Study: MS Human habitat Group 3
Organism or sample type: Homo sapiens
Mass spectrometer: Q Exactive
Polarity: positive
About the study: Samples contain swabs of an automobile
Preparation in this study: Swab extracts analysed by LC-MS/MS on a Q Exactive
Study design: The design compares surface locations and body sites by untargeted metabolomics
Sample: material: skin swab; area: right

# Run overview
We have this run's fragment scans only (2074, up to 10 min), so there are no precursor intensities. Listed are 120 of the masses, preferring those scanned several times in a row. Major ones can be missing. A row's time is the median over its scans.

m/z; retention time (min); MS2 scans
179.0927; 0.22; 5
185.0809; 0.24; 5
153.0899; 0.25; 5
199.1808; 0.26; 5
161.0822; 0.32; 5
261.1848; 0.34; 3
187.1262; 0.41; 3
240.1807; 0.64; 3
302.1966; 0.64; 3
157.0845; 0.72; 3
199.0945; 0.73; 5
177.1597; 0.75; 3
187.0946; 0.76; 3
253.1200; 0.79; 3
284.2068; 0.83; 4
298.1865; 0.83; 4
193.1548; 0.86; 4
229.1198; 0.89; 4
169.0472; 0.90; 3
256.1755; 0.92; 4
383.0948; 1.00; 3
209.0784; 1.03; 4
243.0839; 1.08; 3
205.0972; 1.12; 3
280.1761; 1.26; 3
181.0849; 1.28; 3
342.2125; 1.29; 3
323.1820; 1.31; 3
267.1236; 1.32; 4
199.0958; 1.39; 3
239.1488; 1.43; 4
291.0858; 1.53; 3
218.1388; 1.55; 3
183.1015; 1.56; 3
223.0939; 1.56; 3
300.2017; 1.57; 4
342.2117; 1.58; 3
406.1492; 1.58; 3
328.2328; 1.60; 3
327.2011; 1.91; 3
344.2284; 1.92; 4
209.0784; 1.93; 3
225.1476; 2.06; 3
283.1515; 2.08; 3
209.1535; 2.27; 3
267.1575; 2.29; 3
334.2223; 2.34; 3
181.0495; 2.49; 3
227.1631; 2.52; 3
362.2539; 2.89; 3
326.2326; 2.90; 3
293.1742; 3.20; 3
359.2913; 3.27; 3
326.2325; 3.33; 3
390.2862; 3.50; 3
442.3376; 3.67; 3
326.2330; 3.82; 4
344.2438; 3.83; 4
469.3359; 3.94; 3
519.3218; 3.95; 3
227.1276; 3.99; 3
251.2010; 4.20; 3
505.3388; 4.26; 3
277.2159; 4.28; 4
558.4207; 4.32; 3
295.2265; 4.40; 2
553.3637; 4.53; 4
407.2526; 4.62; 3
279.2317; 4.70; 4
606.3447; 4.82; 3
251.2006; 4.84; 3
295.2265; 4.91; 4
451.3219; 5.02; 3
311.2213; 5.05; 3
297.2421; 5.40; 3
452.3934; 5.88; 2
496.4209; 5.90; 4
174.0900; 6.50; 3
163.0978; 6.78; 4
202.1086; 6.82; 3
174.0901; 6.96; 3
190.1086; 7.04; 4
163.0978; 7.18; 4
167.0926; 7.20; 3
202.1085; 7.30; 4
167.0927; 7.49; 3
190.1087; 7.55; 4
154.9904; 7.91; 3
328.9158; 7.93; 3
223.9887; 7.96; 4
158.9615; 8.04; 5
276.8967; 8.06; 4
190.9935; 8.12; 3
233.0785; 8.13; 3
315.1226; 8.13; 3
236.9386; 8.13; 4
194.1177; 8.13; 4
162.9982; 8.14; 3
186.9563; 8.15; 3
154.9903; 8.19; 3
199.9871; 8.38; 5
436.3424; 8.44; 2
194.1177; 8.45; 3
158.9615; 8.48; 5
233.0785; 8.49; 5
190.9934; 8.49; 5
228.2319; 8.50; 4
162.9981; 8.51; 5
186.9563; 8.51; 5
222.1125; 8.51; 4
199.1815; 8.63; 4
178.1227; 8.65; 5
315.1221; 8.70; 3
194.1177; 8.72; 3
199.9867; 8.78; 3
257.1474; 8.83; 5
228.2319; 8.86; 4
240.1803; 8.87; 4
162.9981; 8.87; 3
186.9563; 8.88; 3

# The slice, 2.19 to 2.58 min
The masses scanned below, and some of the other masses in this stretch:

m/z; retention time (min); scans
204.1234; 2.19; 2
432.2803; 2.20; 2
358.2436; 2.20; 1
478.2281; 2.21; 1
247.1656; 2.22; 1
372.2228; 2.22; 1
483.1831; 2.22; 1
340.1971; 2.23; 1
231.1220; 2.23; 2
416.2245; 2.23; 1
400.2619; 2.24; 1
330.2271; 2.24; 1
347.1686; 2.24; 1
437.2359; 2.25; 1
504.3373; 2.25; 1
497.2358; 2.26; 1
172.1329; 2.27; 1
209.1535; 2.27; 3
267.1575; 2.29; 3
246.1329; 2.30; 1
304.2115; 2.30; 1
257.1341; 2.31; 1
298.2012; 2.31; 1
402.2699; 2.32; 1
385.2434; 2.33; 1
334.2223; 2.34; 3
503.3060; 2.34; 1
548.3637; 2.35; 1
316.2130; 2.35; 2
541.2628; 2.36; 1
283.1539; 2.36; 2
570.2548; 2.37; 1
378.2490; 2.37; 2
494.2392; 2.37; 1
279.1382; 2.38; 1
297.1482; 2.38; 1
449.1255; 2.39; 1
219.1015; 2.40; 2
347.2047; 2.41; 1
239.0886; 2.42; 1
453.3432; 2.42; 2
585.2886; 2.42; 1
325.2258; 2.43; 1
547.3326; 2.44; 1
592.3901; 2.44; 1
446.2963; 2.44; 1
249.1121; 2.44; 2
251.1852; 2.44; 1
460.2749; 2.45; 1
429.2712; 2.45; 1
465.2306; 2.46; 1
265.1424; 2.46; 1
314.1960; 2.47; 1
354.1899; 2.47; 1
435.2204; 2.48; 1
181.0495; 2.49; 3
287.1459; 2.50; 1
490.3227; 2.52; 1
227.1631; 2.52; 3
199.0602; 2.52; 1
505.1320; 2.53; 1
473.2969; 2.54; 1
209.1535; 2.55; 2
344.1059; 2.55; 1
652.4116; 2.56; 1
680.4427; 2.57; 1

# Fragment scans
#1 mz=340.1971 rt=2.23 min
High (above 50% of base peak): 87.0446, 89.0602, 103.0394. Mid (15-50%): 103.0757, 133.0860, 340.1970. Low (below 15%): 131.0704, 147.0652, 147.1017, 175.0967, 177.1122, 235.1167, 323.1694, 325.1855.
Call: Likely formula C14H26O8 ([M+NH4]+, ion C14H30NO8+).
Annotated peaks:
- 340.1970 C14H30NO8+ (precursor)
- 323.1694 C14H27O8+ (NH3 lost)
- 177.1122 C8H17O4+
- 175.0967 C8H15O4+
- 147.1017 C7H15O3+
- 147.0652 C6H11O4+
- 131.0704 C6H11O3+
- 103.0757 C5H11O2+
- 103.0394 C4H7O3+
- 89.0602 C4H9O2+
- 87.0446 C4H7O2+
Chance of each structure for C14H26O8 [M+NH4]+:
- 35% 1,4,7,10,13,16,19-heptaoxacyclohenicosan-2-one, O=C1COCCOCCOCCOCCOCCOCCO1
- 65% something else

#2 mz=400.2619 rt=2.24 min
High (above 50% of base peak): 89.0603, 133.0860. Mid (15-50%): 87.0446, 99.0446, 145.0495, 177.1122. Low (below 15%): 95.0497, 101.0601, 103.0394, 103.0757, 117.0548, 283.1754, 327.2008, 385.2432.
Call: Small ions: 117.0548 C5H9O3+, 103.0757 C5H11O2+, 103.0394 C4H7O3+, 101.0601 C5H9O2+, 99.0446 C5H7O2+, 95.0497 C6H7O+, 89.0603 C4H9O2+, 87.0446 C4H7O2+. Possible markers: 89.0603 (polyethylene glycol unit).

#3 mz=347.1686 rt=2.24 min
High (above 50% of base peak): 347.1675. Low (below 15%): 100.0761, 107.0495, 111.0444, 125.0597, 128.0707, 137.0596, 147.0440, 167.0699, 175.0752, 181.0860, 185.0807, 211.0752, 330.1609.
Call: Small ions: 111.0444 C6H7O2+, 107.0495 C7H7O+, 100.0761 C5H10NO+.

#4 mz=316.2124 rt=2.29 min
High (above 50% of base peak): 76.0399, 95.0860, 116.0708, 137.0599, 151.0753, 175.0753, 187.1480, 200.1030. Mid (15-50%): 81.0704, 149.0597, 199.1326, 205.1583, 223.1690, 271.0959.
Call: Likely formula C16H29NO5 ([M+H]+, ion C16H30NO5+).
Annotated peaks:
- 223.1690 C14H23O2+ (C2H7NO3 lost)
- 205.1583 C14H21O+
- 199.1326 C11H19O3+
- 187.1480 C14H19+
- 151.0753 C9H11O2+
- 149.0597 C9H9O2+
- 137.0599 C8H9O2+
- 116.0708 C5H10NO2+
- 95.0860 C7H11+
- 81.0704 C6H9+
- 76.0399 C2H6NO2+

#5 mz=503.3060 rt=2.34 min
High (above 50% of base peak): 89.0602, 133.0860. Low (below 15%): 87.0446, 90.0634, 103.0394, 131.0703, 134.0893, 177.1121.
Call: undecaethylene glycol, C22H46O12, [M+H]+, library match (level 2). SMILES OCCOCCOCCOCCOCCOCCOCCOCCOCCOCCOCCO No standard was run, so an isomer is possible. Class: Organooxygen compounds.
Annotated peaks:
- 177.1121 C8H17O4+
- 131.0703 C6H11O3+
- 89.0602 C4H9O2+
- 87.0446 C4H7O2+

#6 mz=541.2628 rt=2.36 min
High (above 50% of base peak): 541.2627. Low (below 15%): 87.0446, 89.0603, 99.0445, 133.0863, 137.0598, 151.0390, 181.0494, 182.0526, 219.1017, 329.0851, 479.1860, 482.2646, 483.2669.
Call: Comes out with scan 5, and together they fit one molecule, C22H46O12, as [M+H]+ there and [M+K]+ here. Likely undecaethylene glycol, OCCOCCOCCOCCOCCOCCOCCOCCOCCOCCOCCO (C22H46O12, [M+K]+). Class: Organooxygen compounds. Another ion of the same compound would help confirm this.
Annotated peaks:
- 541.2627 C22H46KO12+ (precursor)
- 219.1017 C13H15O3+
- 181.0494 C9H9O4+
- 151.0390 C8H7O3+
- 137.0598 C8H9O2+
- 99.0445 C5H7O2+
- 89.0603 C4H9O2+
- 87.0446 C4H7O2+

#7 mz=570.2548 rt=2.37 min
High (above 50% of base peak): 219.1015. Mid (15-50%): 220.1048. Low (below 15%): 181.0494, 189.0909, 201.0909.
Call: Tentatively 5'-Methoxyisolariciresinol 3alpha-O-beta-glucopyranoside, COc1cc2c(cc1O)C(c1cc(OC)c(O)c(OC)c1)C(COC1OC(CO)C(O)C(O)C1O)C(CO)C2 or a related isomer (C27H36O12, [M+NH4]+). Class: Lignan glycosides.
Annotated peaks:
- 219.1015 C13H15O3+
- 189.0909 C12H13O2+
- 181.0494 C9H9O4+
Chance of each structure for C27H36O12 [M+NH4]+:
- 18% 5'-Methoxyisolariciresinol 3alpha-O-beta-glucopyranoside, COc1cc2c(cc1O)C(c1cc(OC)c(O)c(OC)c1)C(COC1OC(CO)C(O)C(O)C1O)C(CO)C2
- 13% Lyoniside, COc1cc(C2c3c(cc(OC)c(O)c3OC)CC(CO)C2COC2OCC(O)C(O)C2O)cc(OC)c1O
- 69% something else

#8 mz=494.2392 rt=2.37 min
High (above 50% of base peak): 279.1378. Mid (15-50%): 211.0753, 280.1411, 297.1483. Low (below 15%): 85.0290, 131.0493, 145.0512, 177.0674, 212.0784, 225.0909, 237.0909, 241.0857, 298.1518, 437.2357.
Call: Likely formula C25H32O9 ([M+NH4]+, ion C25H36NO9+).

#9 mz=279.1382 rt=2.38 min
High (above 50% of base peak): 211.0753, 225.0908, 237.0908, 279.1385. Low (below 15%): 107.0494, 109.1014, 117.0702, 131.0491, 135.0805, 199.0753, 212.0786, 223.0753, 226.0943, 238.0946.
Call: Likely formula C19H18O2 ([M+H]+, ion C19H19O2+).
Annotated peaks:
- 279.1385 C19H19O2+ (precursor)
- 237.0908 C16H13O2+ (C3H6 lost)
- 225.0908 C15H13O2+ (C4H6 lost)
- 223.0753 C15H11O2+ (C4H8 lost)
- 211.0753 C14H11O2+ (C5H8 lost)
- 199.0753 C13H11O2+ (C6H8 lost)
- 135.0805 C9H11O+
- 131.0491 C9H7O+
- 117.0702 C9H9+
- 109.1014 C8H13+
- 107.0494 C7H7O+

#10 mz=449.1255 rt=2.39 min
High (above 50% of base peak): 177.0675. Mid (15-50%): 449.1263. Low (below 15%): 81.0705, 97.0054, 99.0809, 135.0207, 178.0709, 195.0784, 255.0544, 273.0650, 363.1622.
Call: [M+H]+ of C15H31O9P3; best candidate, uncertain: CCC1(COP(C)(=O)OCC2(CC)COP(C)(=O)OC2)COP(C)(=O)OC1. Class: Organic phosphonic acids and derivatives.
Annotated peaks:
- 449.1263 C15H32O9P3+ (precursor)
- 273.0650 C8H19O6P2+
- 177.0675 C7H14O3P+
- 99.0809 C6H11O+
- 97.0054 CH6O3P+
- 81.0705 C6H9+
Chance of each structure for C15H31O9P3 [M+H]+:
- 68% CCC1(COP(C)(=O)OCC2(CC)COP(C)(=O)OC2)COP(C)(=O)OC1
- 32% something else

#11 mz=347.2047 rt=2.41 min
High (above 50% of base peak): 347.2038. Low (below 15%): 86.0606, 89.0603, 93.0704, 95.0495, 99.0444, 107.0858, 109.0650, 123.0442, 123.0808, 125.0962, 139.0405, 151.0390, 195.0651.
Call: Likely formula C15H32O7 ([M+Na]+, ion C15H32NaO7+). Another ion of the same compound would help confirm this.
Annotated peaks:
- 347.2038 C15H32NaO7+ (precursor)
- 125.0962 C8H13O+
- 123.0808 C8H11O+
- 123.0442 C7H7O2+
- 109.0650 C7H9O+
- 107.0858 C8H11+
- 99.0444 C5H7O2+
- 95.0495 C6H7O+
- 93.0704 C7H9+
- 89.0603 C4H9O2+

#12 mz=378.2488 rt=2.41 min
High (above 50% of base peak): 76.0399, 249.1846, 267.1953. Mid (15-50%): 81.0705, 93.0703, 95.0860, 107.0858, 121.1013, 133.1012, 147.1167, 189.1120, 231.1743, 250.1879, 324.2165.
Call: Likely formula C18H35NO7 ([M+H]+, ion C18H36NO7+). Class: Carboxylic acids and derivatives.
Annotated peaks:
- 324.2165 C18H30NO4+ (3 H2O lost)
- 267.1953 C16H27O3+
- 249.1846 C16H25O2+
- 231.1743 C16H23O+
- 189.1120 C9H17O4+
- 147.1167 C11H15+
- 121.1013 C9H13+
- 107.0858 C8H11+
- 95.0860 C7H11+
- 93.0703 C7H9+
- 81.0705 C6H9+
- 76.0399 C2H6NO2+

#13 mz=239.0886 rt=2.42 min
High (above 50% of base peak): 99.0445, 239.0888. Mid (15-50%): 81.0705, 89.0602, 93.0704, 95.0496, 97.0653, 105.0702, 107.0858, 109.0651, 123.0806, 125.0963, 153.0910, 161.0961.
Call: Likely formula C10H16O5 ([M+Na]+, ion C10H16NaO5+).
Annotated peaks:
- 239.0888 C10H16NaO5+ (precursor)
- 153.0910 C9H13O2+ (CH3NaO3 lost)
- 125.0963 C8H13O+
- 123.0806 C8H11O+
- 109.0651 C7H9O+
- 107.0858 C8H11+
- 105.0702 C8H9+
- 99.0445 C5H7O2+
- 97.0653 C6H9O+
- 95.0496 C6H7O+
- 93.0704 C7H9+
- 89.0602 C4H9O2+
- 81.0705 C6H9+

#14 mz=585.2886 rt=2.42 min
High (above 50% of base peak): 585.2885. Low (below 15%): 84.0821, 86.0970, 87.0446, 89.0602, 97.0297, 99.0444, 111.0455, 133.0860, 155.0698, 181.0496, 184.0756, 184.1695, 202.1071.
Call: Small ions: 99.0444 C5H7O2+, 89.0602 C4H9O2+, 87.0446 C4H7O2+, 86.0970 C5H12N+. Possible markers: 89.0602 (polyethylene glycol unit).

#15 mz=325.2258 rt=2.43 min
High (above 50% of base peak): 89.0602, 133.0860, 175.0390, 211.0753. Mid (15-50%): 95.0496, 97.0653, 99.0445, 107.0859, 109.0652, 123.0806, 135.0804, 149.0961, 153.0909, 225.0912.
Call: Small ions: 109.0652 C7H9O+, 107.0859 C8H11+, 99.0445 C5H7O2+, 97.0653 C6H9O+, 95.0496 C6H7O+, 89.0602 C4H9O2+. Possible markers: 89.0602 (polyethylene glycol unit).

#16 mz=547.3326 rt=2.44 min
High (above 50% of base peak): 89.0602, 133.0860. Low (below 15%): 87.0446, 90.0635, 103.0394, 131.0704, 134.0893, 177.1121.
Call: Likely dodecaethylene glycol, OCCOCCOCCOCCOCCOCCOCCOCCOCCOCCOCCOCCO (C24H50O13, [M+H]+). Class: Organooxygen compounds.
Annotated peaks:
- 177.1121 C8H17O4+
- 103.0394 C4H7O3+
- 89.0602 C4H9O2+
- 87.0446 C4H7O2+
Chance of each structure for C24H50O13 [M+H]+:
- 84% dodecaethylene glycol, OCCOCCOCCOCCOCCOCCOCCOCCOCCOCCOCCOCCO
- 16% something else

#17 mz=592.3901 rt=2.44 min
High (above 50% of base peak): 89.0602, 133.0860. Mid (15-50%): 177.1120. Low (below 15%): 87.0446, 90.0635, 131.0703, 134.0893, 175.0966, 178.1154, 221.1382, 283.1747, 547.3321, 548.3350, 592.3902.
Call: Likely formula C26H54O13 ([M+NH4]+, ion C26H58NO13+). Class: Organooxygen compounds.
Annotated peaks:
- 592.3902 C26H58NO13+ (precursor)
- 547.3321 C24H51O13+ (C2H7N lost)
- 221.1382 C10H21O5+
- 177.1120 C8H17O4+
- 131.0703 C6H11O3+
- 89.0602 C4H9O2+
- 87.0446 C4H7O2+
Chance of each structure for C26H54O13 [M+NH4]+:
- 43% CCOCCOCCOCCOCCOCCOCCOCCOCCOCCOCCOCCOCCO
- 5% OCCOCCOCCOCCOCCOCCCCOCCOCCOCCOCCOCCOCCO
- 52% something else

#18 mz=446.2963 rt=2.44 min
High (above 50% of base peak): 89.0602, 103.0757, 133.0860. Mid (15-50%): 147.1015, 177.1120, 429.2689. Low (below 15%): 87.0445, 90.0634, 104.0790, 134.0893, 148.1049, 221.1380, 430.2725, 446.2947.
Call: Likely nonaethylene glycol monomethyl ether, COCCOCCOCCOCCOCCOCCOCCOCCOCCO (C19H40O10, [M+NH4]+). Class: Organooxygen compounds.
Annotated peaks:
- 446.2947 C19H44NO10+ (precursor)
- 429.2689 C19H41O10+ (NH3 lost)
- 177.1120 C8H17O4+
- 147.1015 C7H15O3+
- 103.0757 C5H11O2+
- 89.0602 C4H9O2+
- 87.0445 C4H7O2+
Chance of each structure for C19H40O10 [M+NH4]+:
- 73% nonaethylene glycol monomethyl ether, COCCOCCOCCOCCOCCOCCOCCOCCOCCO
- 27% something else

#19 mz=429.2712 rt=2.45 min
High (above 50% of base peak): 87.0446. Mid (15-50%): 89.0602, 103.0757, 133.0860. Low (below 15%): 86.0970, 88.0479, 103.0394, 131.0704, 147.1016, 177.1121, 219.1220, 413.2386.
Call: Elutes with scan 18, and the two masses fit one molecule, C19H40O10, as [M+NH4]+ there and [M+H]+ here. [M+H]+ of C19H40O10; best candidate, uncertain: nonaethylene glycol monomethyl ether, COCCOCCOCCOCCOCCOCCOCCOCCOCCO. Class: Organooxygen compounds.
Annotated peaks:
- 413.2386 C18H37O10+ (CH4 lost)
- 177.1121 C8H17O4+
- 147.1016 C7H15O3+
- 103.0757 C5H11O2+
- 103.0394 C4H7O3+
- 89.0602 C4H9O2+
- 87.0446 C4H7O2+
Chance of each structure for C19H40O10 [M+H]+:
- 53% nonaethylene glycol monomethyl ether, COCCOCCOCCOCCOCCOCCOCCOCCOCCO
- 47% something else

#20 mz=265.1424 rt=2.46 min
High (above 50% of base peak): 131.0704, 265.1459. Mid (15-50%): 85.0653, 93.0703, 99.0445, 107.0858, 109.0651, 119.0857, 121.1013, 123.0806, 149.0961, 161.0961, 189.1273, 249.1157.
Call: Losses from the precursor: C6H10O4 to 119.0857. Small ions: 121.1013 C9H13+, 119.0857 C9H11+, 109.0651 C7H9O+, 107.0858 C8H11+, 99.0445 C5H7O2+, 93.0703 C7H9+, 85.0653 C5H9O+.

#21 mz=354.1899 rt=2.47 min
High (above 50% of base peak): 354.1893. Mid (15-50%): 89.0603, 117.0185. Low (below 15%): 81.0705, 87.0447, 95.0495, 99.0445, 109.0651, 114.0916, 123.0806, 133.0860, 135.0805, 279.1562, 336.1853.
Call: Likely formula C16H29NO6 ([M+Na]+, ion C16H29NNaO6+). Another ion of the same compound would help confirm this.
Annotated peaks:
- 354.1893 C16H29NNaO6+ (precursor)
- 279.1562 C14H24NaO4+ (C2H5NO2 lost)
- 135.0805 C9H11O+
- 123.0806 C8H11O+
- 117.0185 C4H5O4+
- 114.0916 C6H12NO+
- 109.0651 C7H9O+
- 99.0445 C5H7O2+
- 95.0495 C6H7O+
- 89.0603 C4H9O2+
- 87.0447 C4H7O2+
- 81.0705 C6H9+

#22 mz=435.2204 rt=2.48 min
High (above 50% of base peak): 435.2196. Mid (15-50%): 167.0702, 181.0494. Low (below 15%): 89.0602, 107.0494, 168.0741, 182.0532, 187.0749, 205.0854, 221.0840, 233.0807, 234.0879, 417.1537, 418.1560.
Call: [M+Na]+ of C18H36O10; best candidate, uncertain: CCOC(=O)COCCOCCOCCOCCOCCOCCOCCO. Another ion of the same compound would help confirm this.
Annotated peaks:
- 435.2196 C18H36NaO10+ (precursor)
- 233.0807 C13H13O4+
- 205.0854 C12H13O3+
- 187.0749 C12H11O2+
- 181.0494 C9H9O4+
- 167.0702 C9H11O3+
- 107.0494 C7H7O+
- 89.0602 C4H9O2+

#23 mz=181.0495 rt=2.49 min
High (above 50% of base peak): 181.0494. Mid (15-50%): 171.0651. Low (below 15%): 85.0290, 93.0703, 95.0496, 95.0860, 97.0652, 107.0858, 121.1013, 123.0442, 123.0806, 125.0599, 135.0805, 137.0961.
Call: The ion is C9H9O4+.

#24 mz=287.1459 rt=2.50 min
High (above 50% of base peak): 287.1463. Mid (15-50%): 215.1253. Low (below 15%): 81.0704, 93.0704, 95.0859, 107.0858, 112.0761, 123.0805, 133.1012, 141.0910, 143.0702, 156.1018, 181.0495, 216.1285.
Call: Likely formula C12H24O6 ([M+Na]+, ion C12H24NaO6+).
Annotated peaks:
- 287.1463 C12H24NaO6+ (precursor)
- 215.1253 C9H20NaO4+ (C3H4O2 lost)
- 143.0702 C7H11O3+
- 141.0910 C8H13O2+
- 123.0805 C8H11O+
- 107.0858 C8H11+
- 95.0859 C7H11+
- 93.0704 C7H9+
- 81.0704 C6H9+

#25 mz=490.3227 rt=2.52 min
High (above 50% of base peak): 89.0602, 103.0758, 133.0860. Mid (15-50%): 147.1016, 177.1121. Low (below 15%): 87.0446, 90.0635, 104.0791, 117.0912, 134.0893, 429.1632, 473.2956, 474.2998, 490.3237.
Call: Likely COCCOCCOCCOCCOCCOCCOCCOCCOCCOCCO (C21H44O11, [M+NH4]+). Class: Organooxygen compounds.
Annotated peaks:
- 490.3237 C21H48NO11+ (precursor)
- 473.2956 C21H45O11+ (NH3 lost)
- 177.1121 C8H17O4+
- 147.1016 C7H15O3+
- 103.0758 C5H11O2+
- 89.0602 C4H9O2+
- 87.0446 C4H7O2+
Chance of each structure for C21H44O11 [M+NH4]+:
- 75% COCCOCCOCCOCCOCCOCCOCCOCCOCCOCCO
- 25% something else

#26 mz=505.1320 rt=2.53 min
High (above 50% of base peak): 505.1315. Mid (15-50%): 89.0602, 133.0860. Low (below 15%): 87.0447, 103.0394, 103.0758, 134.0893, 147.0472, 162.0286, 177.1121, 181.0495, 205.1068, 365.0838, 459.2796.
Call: Likely formula C22H26O12 ([M+Na]+, ion C22H26NaO12+). Class: Tannins.
Annotated peaks:
- 505.1315 C22H26NaO12+ (precursor)
- 365.0838 C15H18NaO9+
- 205.1068 C9H17O5+
- 181.0495 C9H9O4+
- 177.1121 C8H17O4+
- 162.0286 C7H7NaO3+•
- 103.0758 C5H11O2+
- 103.0394 C4H7O3+
- 89.0602 C4H9O2+
- 87.0447 C4H7O2+
Chance of each structure for C22H26O12 [M+Na]+:
- 10% 4-Hydroxy-2-methoxyphenol 1-O-(6-O-syringoyl)glucoside, COc1cc(O)ccc1OC1OC(COC(=O)c2cc(OC)c(O)c(OC)c2)C(O)C(O)C1O
- 7% COc1cc(OC2OC(COC(=O)c3cc(OC)c(O)c(OC)c3)C(O)C(O)C2O)ccc1O
- 83% something else

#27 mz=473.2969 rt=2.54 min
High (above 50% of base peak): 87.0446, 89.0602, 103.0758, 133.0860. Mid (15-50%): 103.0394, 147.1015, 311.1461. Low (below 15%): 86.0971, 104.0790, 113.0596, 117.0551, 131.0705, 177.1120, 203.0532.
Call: Comes out with scan 25, and the two masses fit one molecule, C21H44O11, as [M+NH4]+ there and [M+H]+ here. [M+H]+ of C21H44O11; best candidate, uncertain: COCCOCCOCCOCCOCCOCCOCCOCCOCCOCCO. Class: Organooxygen compounds.
Annotated peaks:
- 177.1120 C8H17O4+
- 147.1015 C7H15O3+
- 131.0705 C6H11O3+
- 117.0551 C5H9O3+
- 113.0596 C6H9O2+
- 103.0758 C5H11O2+
- 103.0394 C4H7O3+
- 89.0602 C4H9O2+
- 87.0446 C4H7O2+
Chance of each structure for C21H44O11 [M+H]+:
- 57% COCCOCCOCCOCCOCCOCCOCCOCCOCCOCCO
- 43% something else

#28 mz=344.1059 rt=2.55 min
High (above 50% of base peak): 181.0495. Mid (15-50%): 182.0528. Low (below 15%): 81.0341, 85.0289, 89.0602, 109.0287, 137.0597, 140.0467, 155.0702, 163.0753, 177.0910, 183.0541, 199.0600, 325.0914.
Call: Tentatively COc1cc(C(=O)OCC2OC(O)C(O)C(O)C2O)cc(OC)c1O or a related isomer (C15H20O10, [M+H-H2O]+). What was isolated is the M+1 isotope of that ion.

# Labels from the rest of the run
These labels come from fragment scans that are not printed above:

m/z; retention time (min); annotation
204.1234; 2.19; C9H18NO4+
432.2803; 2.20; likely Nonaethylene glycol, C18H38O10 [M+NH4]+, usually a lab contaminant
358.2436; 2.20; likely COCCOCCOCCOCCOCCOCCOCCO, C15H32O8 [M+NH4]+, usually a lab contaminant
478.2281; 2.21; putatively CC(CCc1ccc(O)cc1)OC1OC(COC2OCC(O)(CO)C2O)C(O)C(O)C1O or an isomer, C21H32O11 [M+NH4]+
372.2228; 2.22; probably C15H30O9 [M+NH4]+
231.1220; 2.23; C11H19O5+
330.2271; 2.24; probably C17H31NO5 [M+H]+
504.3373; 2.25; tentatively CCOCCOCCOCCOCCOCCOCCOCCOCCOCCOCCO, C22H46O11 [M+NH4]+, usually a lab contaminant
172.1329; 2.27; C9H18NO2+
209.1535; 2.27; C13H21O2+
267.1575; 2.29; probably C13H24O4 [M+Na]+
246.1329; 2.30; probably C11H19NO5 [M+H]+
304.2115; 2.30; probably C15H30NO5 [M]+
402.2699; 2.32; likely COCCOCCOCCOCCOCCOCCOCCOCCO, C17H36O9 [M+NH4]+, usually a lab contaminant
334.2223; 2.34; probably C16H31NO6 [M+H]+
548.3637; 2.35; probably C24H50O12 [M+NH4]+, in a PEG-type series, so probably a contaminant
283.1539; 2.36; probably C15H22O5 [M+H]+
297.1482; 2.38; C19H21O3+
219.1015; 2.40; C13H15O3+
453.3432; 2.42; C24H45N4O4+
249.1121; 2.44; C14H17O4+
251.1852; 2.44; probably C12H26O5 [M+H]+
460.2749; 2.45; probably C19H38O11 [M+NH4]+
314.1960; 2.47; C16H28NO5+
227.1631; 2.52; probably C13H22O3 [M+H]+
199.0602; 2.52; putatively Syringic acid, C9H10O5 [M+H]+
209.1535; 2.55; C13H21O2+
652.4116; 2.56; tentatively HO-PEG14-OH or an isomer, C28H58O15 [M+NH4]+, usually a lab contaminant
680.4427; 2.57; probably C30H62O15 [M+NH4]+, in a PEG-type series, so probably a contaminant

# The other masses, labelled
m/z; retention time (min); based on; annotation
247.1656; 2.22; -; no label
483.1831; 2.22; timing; probably [M+Na]+ of the molecule that gives 478.2281 (C21H32O11)
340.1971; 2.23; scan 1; probably C14H26O8 [M+NH4]+
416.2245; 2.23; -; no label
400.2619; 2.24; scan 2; no label
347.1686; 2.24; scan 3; no label
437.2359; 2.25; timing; probably [M+Na]+ of the molecule that gives 432.2803 (likely Nonaethylene glycol), usually a lab contaminant
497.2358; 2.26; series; likely a PEG-type polymer or detergent, one of a series with steps of C2H4O
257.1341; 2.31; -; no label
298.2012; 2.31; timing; probably [M+H-2H2O]+ of the molecule that gives 334.2223 (C16H31NO6)
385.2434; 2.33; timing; probably [M+H]+ of the molecule that gives 402.2699 (likely COCCOCCOCCOCCOCCOCCOCCOCCO), usually a lab contaminant
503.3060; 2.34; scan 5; putatively undecaethylene glycol, C22H46O12 [M+H]+, usually a lab contaminant
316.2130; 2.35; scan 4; probably C16H29NO5 [M+H]+
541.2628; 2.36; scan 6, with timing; probably [M+K]+ of the molecule that gives 503.3060 (putatively undecaethylene glycol), usually a lab contaminant
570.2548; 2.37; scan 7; tentatively 5'-Methoxyisolariciresinol 3alpha-O-beta-glucopyranoside or an isomer, C27H36O12 [M+NH4]+
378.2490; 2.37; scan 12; probably C18H35NO7 [M+H]+
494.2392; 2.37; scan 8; probably C25H32O9 [M+NH4]+
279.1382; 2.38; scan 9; probably C19H18O2 [M+H]+
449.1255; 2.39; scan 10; tentatively CCC1(COP(C)(=O)OCC2(CC)COP(C)(=O)OC2)COP(C)(=O)OC1, C15H31O9P3 [M+H]+, usually a lab contaminant
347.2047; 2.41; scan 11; probably C15H32O7 [M+Na]+
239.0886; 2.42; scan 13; probably C10H16O5 [M+Na]+
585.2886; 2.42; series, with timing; probably [M+K]+ of the molecule that gives 547.3326 (likely dodecaethylene glycol), usually a lab contaminant
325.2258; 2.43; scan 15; no label
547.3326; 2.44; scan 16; likely dodecaethylene glycol, C24H50O13 [M+H]+, usually a lab contaminant
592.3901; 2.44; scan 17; probably C26H54O13 [M+NH4]+, in a PEG-type series, so probably a contaminant
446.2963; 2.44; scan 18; likely nonaethylene glycol monomethyl ether, C19H40O10 [M+NH4]+, usually a lab contaminant
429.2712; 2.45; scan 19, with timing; probably [M+H]+ of the molecule that gives 446.2963 (likely nonaethylene glycol monomethyl ether), usually a lab contaminant
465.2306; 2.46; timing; probably [M+Na]+ of the molecule that gives 460.2749 (C19H38O11)
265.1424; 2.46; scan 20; no label
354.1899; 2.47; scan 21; probably C16H29NO6 [M+Na]+
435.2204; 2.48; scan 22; tentatively CCOC(=O)COCCOCCOCCOCCOCCOCCOCCO, C18H36O10 [M+Na]+, usually a lab contaminant
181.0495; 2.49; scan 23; probably C9H9O4+
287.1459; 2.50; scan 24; probably C12H24O6 [M+Na]+
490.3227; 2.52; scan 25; likely COCCOCCOCCOCCOCCOCCOCCOCCOCCOCCO, C21H44O11 [M+NH4]+, usually a lab contaminant
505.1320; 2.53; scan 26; probably C22H26O12 [M+Na]+
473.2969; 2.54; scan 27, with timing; probably [M+H]+ of the molecule that gives 490.3227 (likely COCCOCCOCCOCCOCCOCCOCCOCCOCCOCCO), usually a lab contaminant
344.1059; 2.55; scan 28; perhaps an isotope peak of C15H19O9+

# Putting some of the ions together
- At 2.20 min, 2 masses probably come from one molecule, likely Nonaethylene glycol (C18H38O10), usually a lab contaminant: 432.2803 [M+NH4]+ and 437.2359 [M+Na]+.
- At 2.21 min, 2 masses probably come from one molecule, putatively CC(CCc1ccc(O)cc1)OC1OC(COC2OCC(O)(CO)C2O)C(O)C(O)C1O or an isomer (C21H32O11): 478.2281 [M+NH4]+ and 483.1831 [M+Na]+.
- At 2.32 min, 2 masses probably come from one molecule, likely COCCOCCOCCOCCOCCOCCOCCOCCO (C17H36O9), usually a lab contaminant: 402.2699 [M+NH4]+ and 385.2434 [M+H]+.
- At 2.34 min, 2 masses probably come from one molecule, C16H31NO6: 334.2223 [M+H]+ and 298.2012 [M+H-2H2O]+.
- At 2.34 min, 2 masses probably come from one molecule, putatively undecaethylene glycol (C22H46O12), usually a lab contaminant: 503.3060 [M+H]+ and 541.2628 [M+K]+.
- At 2.44 min, 2 masses probably come from one molecule, likely dodecaethylene glycol (C24H50O13), usually a lab contaminant: 547.3326 [M+H]+ and 585.2886 [M+K]+.
- At 2.44 min, 2 masses probably come from one molecule, likely nonaethylene glycol monomethyl ether (C19H40O10), usually a lab contaminant: 446.2963 [M+NH4]+ and 429.2712 [M+H]+.
- At 2.45 min, 2 masses probably come from one molecule, C19H38O11: 460.2749 [M+NH4]+ and 465.2306 [M+Na]+.
- At 2.52 min, 2 masses probably come from one molecule, likely COCCOCCOCCOCCOCCOCCOCCOCCOCCOCCO (C21H44O11), usually a lab contaminant: 490.3227 [M+NH4]+ and 473.2969 [M+H]+.